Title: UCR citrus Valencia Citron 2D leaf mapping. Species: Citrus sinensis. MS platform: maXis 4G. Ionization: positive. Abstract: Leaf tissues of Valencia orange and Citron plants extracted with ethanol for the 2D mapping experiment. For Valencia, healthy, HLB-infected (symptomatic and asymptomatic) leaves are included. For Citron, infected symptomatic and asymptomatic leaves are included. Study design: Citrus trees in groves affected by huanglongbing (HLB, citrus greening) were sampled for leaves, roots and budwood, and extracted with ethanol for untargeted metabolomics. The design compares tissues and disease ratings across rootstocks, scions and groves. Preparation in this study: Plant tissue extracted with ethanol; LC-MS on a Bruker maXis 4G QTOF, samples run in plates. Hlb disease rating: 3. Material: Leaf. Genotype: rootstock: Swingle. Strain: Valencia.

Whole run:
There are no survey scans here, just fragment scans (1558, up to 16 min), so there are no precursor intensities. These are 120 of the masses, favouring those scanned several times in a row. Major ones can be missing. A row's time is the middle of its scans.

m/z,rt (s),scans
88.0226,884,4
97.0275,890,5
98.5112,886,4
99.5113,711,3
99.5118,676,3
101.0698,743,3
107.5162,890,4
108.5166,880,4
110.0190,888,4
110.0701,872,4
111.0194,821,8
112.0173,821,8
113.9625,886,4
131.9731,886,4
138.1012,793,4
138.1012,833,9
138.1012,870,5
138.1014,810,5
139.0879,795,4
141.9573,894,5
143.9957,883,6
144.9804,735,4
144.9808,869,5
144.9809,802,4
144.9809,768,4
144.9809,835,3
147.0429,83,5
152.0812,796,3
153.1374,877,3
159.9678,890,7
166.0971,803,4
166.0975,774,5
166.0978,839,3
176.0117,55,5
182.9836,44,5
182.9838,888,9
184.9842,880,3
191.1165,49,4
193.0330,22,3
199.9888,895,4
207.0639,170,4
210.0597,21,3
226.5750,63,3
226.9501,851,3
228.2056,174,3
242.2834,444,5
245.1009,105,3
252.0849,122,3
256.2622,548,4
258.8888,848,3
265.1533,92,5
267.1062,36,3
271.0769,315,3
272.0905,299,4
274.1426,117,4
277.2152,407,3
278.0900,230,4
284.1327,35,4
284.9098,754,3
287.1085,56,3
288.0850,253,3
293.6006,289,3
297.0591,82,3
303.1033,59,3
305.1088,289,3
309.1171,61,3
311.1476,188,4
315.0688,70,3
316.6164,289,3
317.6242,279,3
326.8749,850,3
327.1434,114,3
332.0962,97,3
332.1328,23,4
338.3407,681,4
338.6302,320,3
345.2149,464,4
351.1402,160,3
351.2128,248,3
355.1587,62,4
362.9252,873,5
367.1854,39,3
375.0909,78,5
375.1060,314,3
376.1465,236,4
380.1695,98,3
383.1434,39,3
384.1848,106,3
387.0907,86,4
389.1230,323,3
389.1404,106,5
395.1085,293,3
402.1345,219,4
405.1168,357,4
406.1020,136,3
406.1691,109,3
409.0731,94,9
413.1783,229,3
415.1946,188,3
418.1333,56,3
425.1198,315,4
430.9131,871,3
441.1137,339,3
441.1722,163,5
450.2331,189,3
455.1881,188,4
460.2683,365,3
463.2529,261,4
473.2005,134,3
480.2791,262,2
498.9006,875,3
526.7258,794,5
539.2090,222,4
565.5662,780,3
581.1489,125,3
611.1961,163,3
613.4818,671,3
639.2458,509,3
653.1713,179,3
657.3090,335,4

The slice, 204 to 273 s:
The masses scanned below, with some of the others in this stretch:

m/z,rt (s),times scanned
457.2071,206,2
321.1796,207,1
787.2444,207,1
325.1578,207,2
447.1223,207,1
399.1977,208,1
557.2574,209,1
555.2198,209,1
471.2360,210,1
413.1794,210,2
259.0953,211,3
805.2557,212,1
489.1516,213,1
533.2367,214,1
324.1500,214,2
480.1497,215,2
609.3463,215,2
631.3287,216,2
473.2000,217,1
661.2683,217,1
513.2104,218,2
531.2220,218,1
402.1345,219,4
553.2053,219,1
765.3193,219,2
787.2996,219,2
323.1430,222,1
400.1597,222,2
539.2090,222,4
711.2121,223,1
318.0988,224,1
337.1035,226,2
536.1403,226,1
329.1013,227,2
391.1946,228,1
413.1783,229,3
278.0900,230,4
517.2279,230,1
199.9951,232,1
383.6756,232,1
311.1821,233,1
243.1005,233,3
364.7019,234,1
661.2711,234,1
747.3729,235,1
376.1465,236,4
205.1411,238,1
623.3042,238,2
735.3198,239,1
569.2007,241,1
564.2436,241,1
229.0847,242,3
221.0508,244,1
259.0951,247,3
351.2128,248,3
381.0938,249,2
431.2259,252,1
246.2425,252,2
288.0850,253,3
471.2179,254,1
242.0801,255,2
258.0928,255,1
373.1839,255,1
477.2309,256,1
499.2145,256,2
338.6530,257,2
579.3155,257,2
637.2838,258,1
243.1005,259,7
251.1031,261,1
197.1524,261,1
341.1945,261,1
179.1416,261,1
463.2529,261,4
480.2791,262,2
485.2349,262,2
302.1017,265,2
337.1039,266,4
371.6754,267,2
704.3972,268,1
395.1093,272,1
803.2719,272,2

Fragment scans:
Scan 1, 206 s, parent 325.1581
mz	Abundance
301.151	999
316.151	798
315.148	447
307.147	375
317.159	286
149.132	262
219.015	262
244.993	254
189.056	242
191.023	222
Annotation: Losses from the precursor: H2O to 307.147. Small ions: 149.132 C11H17+.

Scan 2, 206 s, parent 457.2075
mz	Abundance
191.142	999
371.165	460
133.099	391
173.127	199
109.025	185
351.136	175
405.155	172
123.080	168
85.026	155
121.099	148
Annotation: Tentative composition C22H33O10+. A better scan would help confirm this. Some main peaks are unassigned, so the spectrum may be mixed.

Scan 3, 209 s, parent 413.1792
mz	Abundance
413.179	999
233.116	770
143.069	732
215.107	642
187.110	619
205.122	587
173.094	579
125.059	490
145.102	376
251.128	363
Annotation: Ion formula C20H29O9+; adduct and structure open.
Peak assignments: m/z 125.059 C7H9O2+; m/z 143.069 C7H11O3+; m/z 145.102 C11H13+; m/z 205.122 C13H17O2+; m/z 215.107 C14H15O2+; m/z 233.116 C14H17O3+; m/z 251.128 C14H19O4+; m/z 413.179 C20H29O9+ (precursor)

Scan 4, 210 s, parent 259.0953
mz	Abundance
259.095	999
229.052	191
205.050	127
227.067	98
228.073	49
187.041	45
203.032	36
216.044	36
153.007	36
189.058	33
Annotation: C15H15O4+; most likely C15H14O4 as [M+H]+. No structure assigned.

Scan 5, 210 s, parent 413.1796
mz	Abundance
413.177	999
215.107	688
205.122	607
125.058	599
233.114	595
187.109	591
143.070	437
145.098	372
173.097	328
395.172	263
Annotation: Tentative composition C20H29O9+. A better scan would help confirm this.
Peak assignments: m/z 125.058 C7H9O2+; m/z 143.070 C7H11O3+; m/z 173.097 C12H13O+; m/z 205.122 C13H17O2+; m/z 215.107 C14H15O2+; m/z 395.172 C20H27O8+; m/z 413.177 C20H29O9+ (precursor)

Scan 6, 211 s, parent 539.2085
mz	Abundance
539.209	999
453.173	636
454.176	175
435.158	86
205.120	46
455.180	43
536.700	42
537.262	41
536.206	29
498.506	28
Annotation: Ranked ion formulas (unconfirmed): C21H35N2O14+, score 0.11.

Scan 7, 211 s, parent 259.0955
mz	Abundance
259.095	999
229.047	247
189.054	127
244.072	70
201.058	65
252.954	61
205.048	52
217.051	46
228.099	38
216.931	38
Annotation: Tentative composition C15H15O4+.

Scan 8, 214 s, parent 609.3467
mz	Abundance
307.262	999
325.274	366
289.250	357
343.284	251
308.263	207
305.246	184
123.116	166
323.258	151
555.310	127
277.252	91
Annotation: Tentative composition C29H53O13+. Another ion of the same compound would help confirm this.
Peak assignments: m/z 123.116 C9H15+; m/z 277.252 C19H33O+; m/z 289.250 C20H33O+; m/z 305.246 C20H33O2+; m/z 307.262 C20H35O2+; m/z 323.258 C20H35O3+; m/z 325.274 C20H37O3+; m/z 343.284 C20H39O4+

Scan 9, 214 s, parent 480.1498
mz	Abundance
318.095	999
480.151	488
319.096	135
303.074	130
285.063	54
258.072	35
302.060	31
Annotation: C22H26NO11+; most likely C22H25NO11 as [M+H]+. No structure assigned. Class: Quinolines and derivatives.
Peak assignments: m/z 318.095 C16H16NO6+; m/z 480.151 C22H26NO11+ (precursor)

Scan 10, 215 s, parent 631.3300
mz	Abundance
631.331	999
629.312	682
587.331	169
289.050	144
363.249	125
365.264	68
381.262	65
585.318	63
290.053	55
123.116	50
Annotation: Tentative composition C29H52NaO13+. A better scan would help confirm this.

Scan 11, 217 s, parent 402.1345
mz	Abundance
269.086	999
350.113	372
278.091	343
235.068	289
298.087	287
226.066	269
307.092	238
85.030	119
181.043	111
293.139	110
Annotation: Small ions: 85.030 C4H5O2+.

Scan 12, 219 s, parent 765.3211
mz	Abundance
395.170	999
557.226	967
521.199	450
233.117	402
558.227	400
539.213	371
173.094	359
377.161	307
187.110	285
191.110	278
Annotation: Tentative composition C34H53O19+.
Peak assignments: m/z 187.110 C13H15O+; m/z 233.117 C14H17O3+; m/z 377.161 C20H25O7+; m/z 395.170 C20H27O8+

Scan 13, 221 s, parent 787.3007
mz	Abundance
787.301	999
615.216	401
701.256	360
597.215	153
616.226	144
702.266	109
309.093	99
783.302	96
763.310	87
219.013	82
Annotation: Tentative composition C34H52NaO19+. Another ion of the same compound would help confirm this.
Peak assignments: m/z 615.216 C24H39O18+; m/z 701.256 C30H46NaO17+; m/z 787.301 C34H52NaO19+ (precursor)

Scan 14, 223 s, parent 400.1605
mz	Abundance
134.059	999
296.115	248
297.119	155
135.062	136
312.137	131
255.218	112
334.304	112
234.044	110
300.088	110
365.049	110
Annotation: Tentative composition C18H26NO9+. A better scan would help confirm this.
Peak assignments: m/z 134.059 C8H8NO+; m/z 296.115 C14H18NO6+; m/z 297.119 C11H21O9+; m/z 300.088 C16H14NO5+

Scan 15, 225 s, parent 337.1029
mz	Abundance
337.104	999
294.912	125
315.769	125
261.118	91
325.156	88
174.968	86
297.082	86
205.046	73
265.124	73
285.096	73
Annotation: Ion formula C18H18NaO5+; adduct and structure open. Another ion of the same compound would help confirm this.

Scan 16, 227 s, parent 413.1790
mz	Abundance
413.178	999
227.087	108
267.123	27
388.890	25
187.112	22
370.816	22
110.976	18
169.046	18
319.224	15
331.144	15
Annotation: C18H30NaO9+; most likely C18H30O9 as [M+Na]+. No structure assigned. A better scan would help confirm this.
Peak assignments: m/z 169.046 C6H10NaO4+; m/z 187.112 C13H15O+; m/z 413.178 C18H30NaO9+ (precursor)

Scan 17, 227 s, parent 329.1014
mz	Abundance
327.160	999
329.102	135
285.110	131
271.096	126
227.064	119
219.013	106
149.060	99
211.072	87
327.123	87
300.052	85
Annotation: Tentative composition C18H17O6+. A better scan would help confirm this. Some main peaks are unassigned, so the spectrum may be mixed.

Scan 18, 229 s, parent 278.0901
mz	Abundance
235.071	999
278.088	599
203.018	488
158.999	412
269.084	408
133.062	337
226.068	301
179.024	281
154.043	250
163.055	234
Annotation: No confident match or formula.

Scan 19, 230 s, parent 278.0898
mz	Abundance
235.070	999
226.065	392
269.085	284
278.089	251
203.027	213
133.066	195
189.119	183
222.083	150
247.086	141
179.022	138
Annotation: Unknown.

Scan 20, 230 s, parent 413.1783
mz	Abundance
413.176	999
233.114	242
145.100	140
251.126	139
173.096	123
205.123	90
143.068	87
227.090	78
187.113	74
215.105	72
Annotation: Tentative composition C20H29O9+. A better scan would help confirm this.

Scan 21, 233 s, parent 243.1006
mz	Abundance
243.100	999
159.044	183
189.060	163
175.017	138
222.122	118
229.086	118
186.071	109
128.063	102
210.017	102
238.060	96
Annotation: Tentative composition C15H15O3+. A better scan would help confirm this.

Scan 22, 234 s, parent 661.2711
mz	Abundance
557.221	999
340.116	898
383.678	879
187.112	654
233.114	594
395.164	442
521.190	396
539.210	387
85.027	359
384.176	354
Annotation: Unknown.

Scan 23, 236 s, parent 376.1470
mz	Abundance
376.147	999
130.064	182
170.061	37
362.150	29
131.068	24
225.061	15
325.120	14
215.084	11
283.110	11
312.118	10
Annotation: Tentative composition C22H22N3OS+. A better scan would help confirm this.
Peak assignments: m/z 130.064 C9H8N+; m/z 170.061 C11H8NO+; m/z 215.084 C17H11+; m/z 312.118 C17H18N3OS+; m/z 376.147 C22H22N3OS+ (precursor)

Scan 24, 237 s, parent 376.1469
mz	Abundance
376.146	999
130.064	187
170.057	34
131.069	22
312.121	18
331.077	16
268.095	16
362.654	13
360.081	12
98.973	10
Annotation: Tentative composition C22H22N3OS+. A better scan would help confirm this.
Peak assignments: m/z 130.064 C9H8N+; m/z 376.146 C22H22N3OS+ (precursor)

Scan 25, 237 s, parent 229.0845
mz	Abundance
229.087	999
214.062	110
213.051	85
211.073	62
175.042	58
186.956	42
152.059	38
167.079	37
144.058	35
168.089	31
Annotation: Ion formula C14H13O3+; adduct and structure open.

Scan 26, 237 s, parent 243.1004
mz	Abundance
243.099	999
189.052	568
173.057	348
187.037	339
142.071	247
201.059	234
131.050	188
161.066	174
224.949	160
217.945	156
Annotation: Tentative composition C15H15O3+. Some main peaks are unassigned, so the spectrum may be mixed.

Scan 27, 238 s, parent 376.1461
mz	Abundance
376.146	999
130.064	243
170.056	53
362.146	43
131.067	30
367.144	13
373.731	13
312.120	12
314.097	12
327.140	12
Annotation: Tentative composition C22H22N3OS+. A better scan would help confirm this.
Peak assignments: m/z 130.064 C9H8N+; m/z 314.097 C21H16NS+; m/z 376.146 C22H22N3OS+ (precursor)

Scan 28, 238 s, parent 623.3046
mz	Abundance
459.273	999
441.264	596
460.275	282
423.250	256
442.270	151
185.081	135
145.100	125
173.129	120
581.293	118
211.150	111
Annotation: Losses from the precursor: C2H2O to 581.293.

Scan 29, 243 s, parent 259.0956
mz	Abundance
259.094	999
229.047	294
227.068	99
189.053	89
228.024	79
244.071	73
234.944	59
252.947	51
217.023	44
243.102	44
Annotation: Ion formula C15H15O4+; adduct and structure open.
Chance of each structure for C15H14O4 [M+H]+: Xanthoxyletin, COc1c2c(cc3oc(=O)ccc13)OC(C)(C)C=C2 0.26; 5-Methoxyseselin, COc1cc2c(c3oc(=O)ccc13)C=CC(C)(C)O2 0.11; Alloxanthoxyletin, COc1cc2oc(=O)ccc2c2c1C=CC(C)(C)O2 0.05; something else 0.58
Peak assignments: m/z 189.053 C11H9O3+; m/z 229.047 C13H9O4+; m/z 259.094 C15H15O4+ (precursor)

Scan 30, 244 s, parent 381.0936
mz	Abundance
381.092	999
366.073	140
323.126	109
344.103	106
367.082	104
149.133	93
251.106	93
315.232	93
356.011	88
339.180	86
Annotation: Tentative composition C19H18NaO7+. A better scan would help confirm this.

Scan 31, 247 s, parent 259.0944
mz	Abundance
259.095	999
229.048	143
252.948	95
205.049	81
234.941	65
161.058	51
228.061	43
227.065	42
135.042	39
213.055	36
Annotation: Ion formula C15H15O4+; adduct and structure open. A better scan would help confirm this.

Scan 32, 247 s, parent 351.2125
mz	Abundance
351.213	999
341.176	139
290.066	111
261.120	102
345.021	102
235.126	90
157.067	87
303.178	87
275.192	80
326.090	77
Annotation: Tentative composition C18H32NaO5+. Another ion of the same compound would help confirm this.

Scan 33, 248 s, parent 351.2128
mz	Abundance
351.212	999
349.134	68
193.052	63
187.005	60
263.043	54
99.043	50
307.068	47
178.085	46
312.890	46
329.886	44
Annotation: Ion formula C18H32NaO5+; adduct and structure open. Another ion of the same compound would help confirm this.

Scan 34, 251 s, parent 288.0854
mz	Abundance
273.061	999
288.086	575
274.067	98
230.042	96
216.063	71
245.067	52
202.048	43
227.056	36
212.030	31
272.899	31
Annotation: C15H14NO5+; most likely C15H13NO5 as [M+H]+. No structure assigned. A better scan would help confirm this.
Peak assignments: m/z 202.048 C11H8NO3+; m/z 288.086 C15H14NO5+ (precursor)

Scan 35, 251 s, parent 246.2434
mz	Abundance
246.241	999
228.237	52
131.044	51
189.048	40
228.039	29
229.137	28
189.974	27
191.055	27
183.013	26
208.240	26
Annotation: Ion formula C14H32NO2+; adduct and structure open. A better scan would help confirm this.

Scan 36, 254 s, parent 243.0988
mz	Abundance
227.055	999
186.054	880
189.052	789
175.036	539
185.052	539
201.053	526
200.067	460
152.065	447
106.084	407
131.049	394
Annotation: Losses from the precursor: C3H6 to 201.053, C5H8 to 175.036.

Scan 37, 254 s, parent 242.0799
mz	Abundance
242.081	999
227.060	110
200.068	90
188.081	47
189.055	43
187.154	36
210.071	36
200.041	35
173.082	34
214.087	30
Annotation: Tentative composition C14H12NO3+. A better scan would help confirm this.

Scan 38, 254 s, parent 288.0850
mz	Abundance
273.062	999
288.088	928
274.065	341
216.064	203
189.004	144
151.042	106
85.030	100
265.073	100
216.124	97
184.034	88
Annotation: C15H14NO5+; most likely C15H13NO5 as [M+H]+. No structure assigned. A better scan would help confirm this.
Peak assignments: m/z 216.064 C12H10NO3+

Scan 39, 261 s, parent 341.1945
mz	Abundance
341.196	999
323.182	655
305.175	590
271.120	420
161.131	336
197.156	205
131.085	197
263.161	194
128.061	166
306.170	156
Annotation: Tentative composition C18H29O6+.
Peak assignments: m/z 131.085 C10H11+; m/z 161.131 C12H17+; m/z 271.120 C13H19O6+; m/z 305.175 C18H25O4+; m/z 323.182 C18H27O5+; m/z 341.196 C18H29O6+ (precursor)

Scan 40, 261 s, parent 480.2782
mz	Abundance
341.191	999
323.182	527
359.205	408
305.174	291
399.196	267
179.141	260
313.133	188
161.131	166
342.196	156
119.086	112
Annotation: Small ions: 119.086 C9H11+.

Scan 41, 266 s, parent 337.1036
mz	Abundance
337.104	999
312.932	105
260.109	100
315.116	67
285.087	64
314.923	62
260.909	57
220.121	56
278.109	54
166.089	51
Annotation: Tentative composition C18H18NaO5+. Another ion of the same compound would help confirm this.

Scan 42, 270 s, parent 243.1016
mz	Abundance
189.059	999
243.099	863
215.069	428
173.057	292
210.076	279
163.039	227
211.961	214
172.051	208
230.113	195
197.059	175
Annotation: Losses from the precursor: C2H4 to 215.069, C2H6O to 197.059.

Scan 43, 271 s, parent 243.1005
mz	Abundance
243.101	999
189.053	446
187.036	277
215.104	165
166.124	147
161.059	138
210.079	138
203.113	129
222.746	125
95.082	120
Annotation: Ion formula C15H15O3+; adduct and structure open. A better scan would help confirm this.

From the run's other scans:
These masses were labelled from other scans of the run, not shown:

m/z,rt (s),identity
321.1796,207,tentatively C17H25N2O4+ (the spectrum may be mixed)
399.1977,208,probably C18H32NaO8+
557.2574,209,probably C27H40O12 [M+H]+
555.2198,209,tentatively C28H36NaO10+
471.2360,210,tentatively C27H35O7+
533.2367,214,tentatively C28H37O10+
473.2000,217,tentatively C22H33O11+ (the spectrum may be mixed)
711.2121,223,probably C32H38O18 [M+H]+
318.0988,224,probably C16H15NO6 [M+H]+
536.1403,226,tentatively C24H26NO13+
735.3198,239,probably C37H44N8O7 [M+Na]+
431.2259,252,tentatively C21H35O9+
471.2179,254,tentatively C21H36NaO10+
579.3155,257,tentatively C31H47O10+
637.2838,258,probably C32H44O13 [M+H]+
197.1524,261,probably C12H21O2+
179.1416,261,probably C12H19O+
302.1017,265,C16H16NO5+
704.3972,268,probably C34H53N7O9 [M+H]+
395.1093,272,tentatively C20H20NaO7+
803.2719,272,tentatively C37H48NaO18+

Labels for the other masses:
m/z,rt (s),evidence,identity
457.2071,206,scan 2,tentatively C22H33O10+ (the spectrum may be mixed)
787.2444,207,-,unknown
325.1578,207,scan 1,unknown
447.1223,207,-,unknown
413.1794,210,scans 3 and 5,C20H29O9+
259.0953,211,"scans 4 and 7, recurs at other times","probably C15H14O4 [M+H]+ (perhaps background, or a peak's tail)"
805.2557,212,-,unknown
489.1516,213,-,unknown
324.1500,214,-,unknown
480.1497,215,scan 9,probably C22H25NO11 [M+H]+
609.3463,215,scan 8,tentatively C29H53O13+
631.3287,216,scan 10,tentatively C29H52NaO13+
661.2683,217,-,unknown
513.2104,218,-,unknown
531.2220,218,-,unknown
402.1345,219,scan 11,unknown
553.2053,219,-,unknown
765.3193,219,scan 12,tentatively C34H53O19+
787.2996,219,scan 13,tentatively C34H52NaO19+
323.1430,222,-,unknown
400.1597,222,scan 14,tentatively C18H26NO9+
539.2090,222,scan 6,unknown
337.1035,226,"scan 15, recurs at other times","probably C18H18NaO5+ (perhaps background, or a peak's tail)"
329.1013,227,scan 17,tentatively C18H17O6+ (the spectrum may be mixed)
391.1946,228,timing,probably [M+H]+ of the molecule that gives 413.1783 (C18H30O9)
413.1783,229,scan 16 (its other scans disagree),probably C18H30O9 [M+Na]+
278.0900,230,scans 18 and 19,unknown
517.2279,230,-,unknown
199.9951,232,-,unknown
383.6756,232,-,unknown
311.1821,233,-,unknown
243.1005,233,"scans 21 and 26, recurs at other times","tentatively C15H15O3+ (perhaps background, or a peak's tail)"
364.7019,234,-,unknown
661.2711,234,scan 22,unknown
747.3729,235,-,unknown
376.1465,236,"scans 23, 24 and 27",tentatively C22H22N3OS+
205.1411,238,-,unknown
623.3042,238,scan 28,unknown
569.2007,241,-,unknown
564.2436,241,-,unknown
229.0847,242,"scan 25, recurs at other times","probably C14H13O3+ (perhaps background, or a peak's tail)"
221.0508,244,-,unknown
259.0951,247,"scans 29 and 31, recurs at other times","C15H15O4+ (perhaps background, or a peak's tail)"
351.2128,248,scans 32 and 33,tentatively C18H32NaO5+
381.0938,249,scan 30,tentatively C19H18NaO7+
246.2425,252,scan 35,probably C14H32NO2+
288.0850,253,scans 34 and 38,probably C15H13NO5 [M+H]+
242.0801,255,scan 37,tentatively C14H12NO3+
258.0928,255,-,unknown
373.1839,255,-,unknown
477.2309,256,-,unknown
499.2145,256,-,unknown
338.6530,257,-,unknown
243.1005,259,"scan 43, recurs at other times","probably C15H15O3+ (perhaps background, or a peak's tail)"
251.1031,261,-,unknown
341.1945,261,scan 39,tentatively C18H29O6+
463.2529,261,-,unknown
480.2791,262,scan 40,unknown
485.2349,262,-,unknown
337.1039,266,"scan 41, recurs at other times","tentatively C18H18NaO5+ (perhaps background, or a peak's tail)"
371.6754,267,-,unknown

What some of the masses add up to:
- At 229 s, 2 masses probably come from one molecule, C18H30O9: 413.1783 [M+Na]+ and 391.1946 [M+H]+.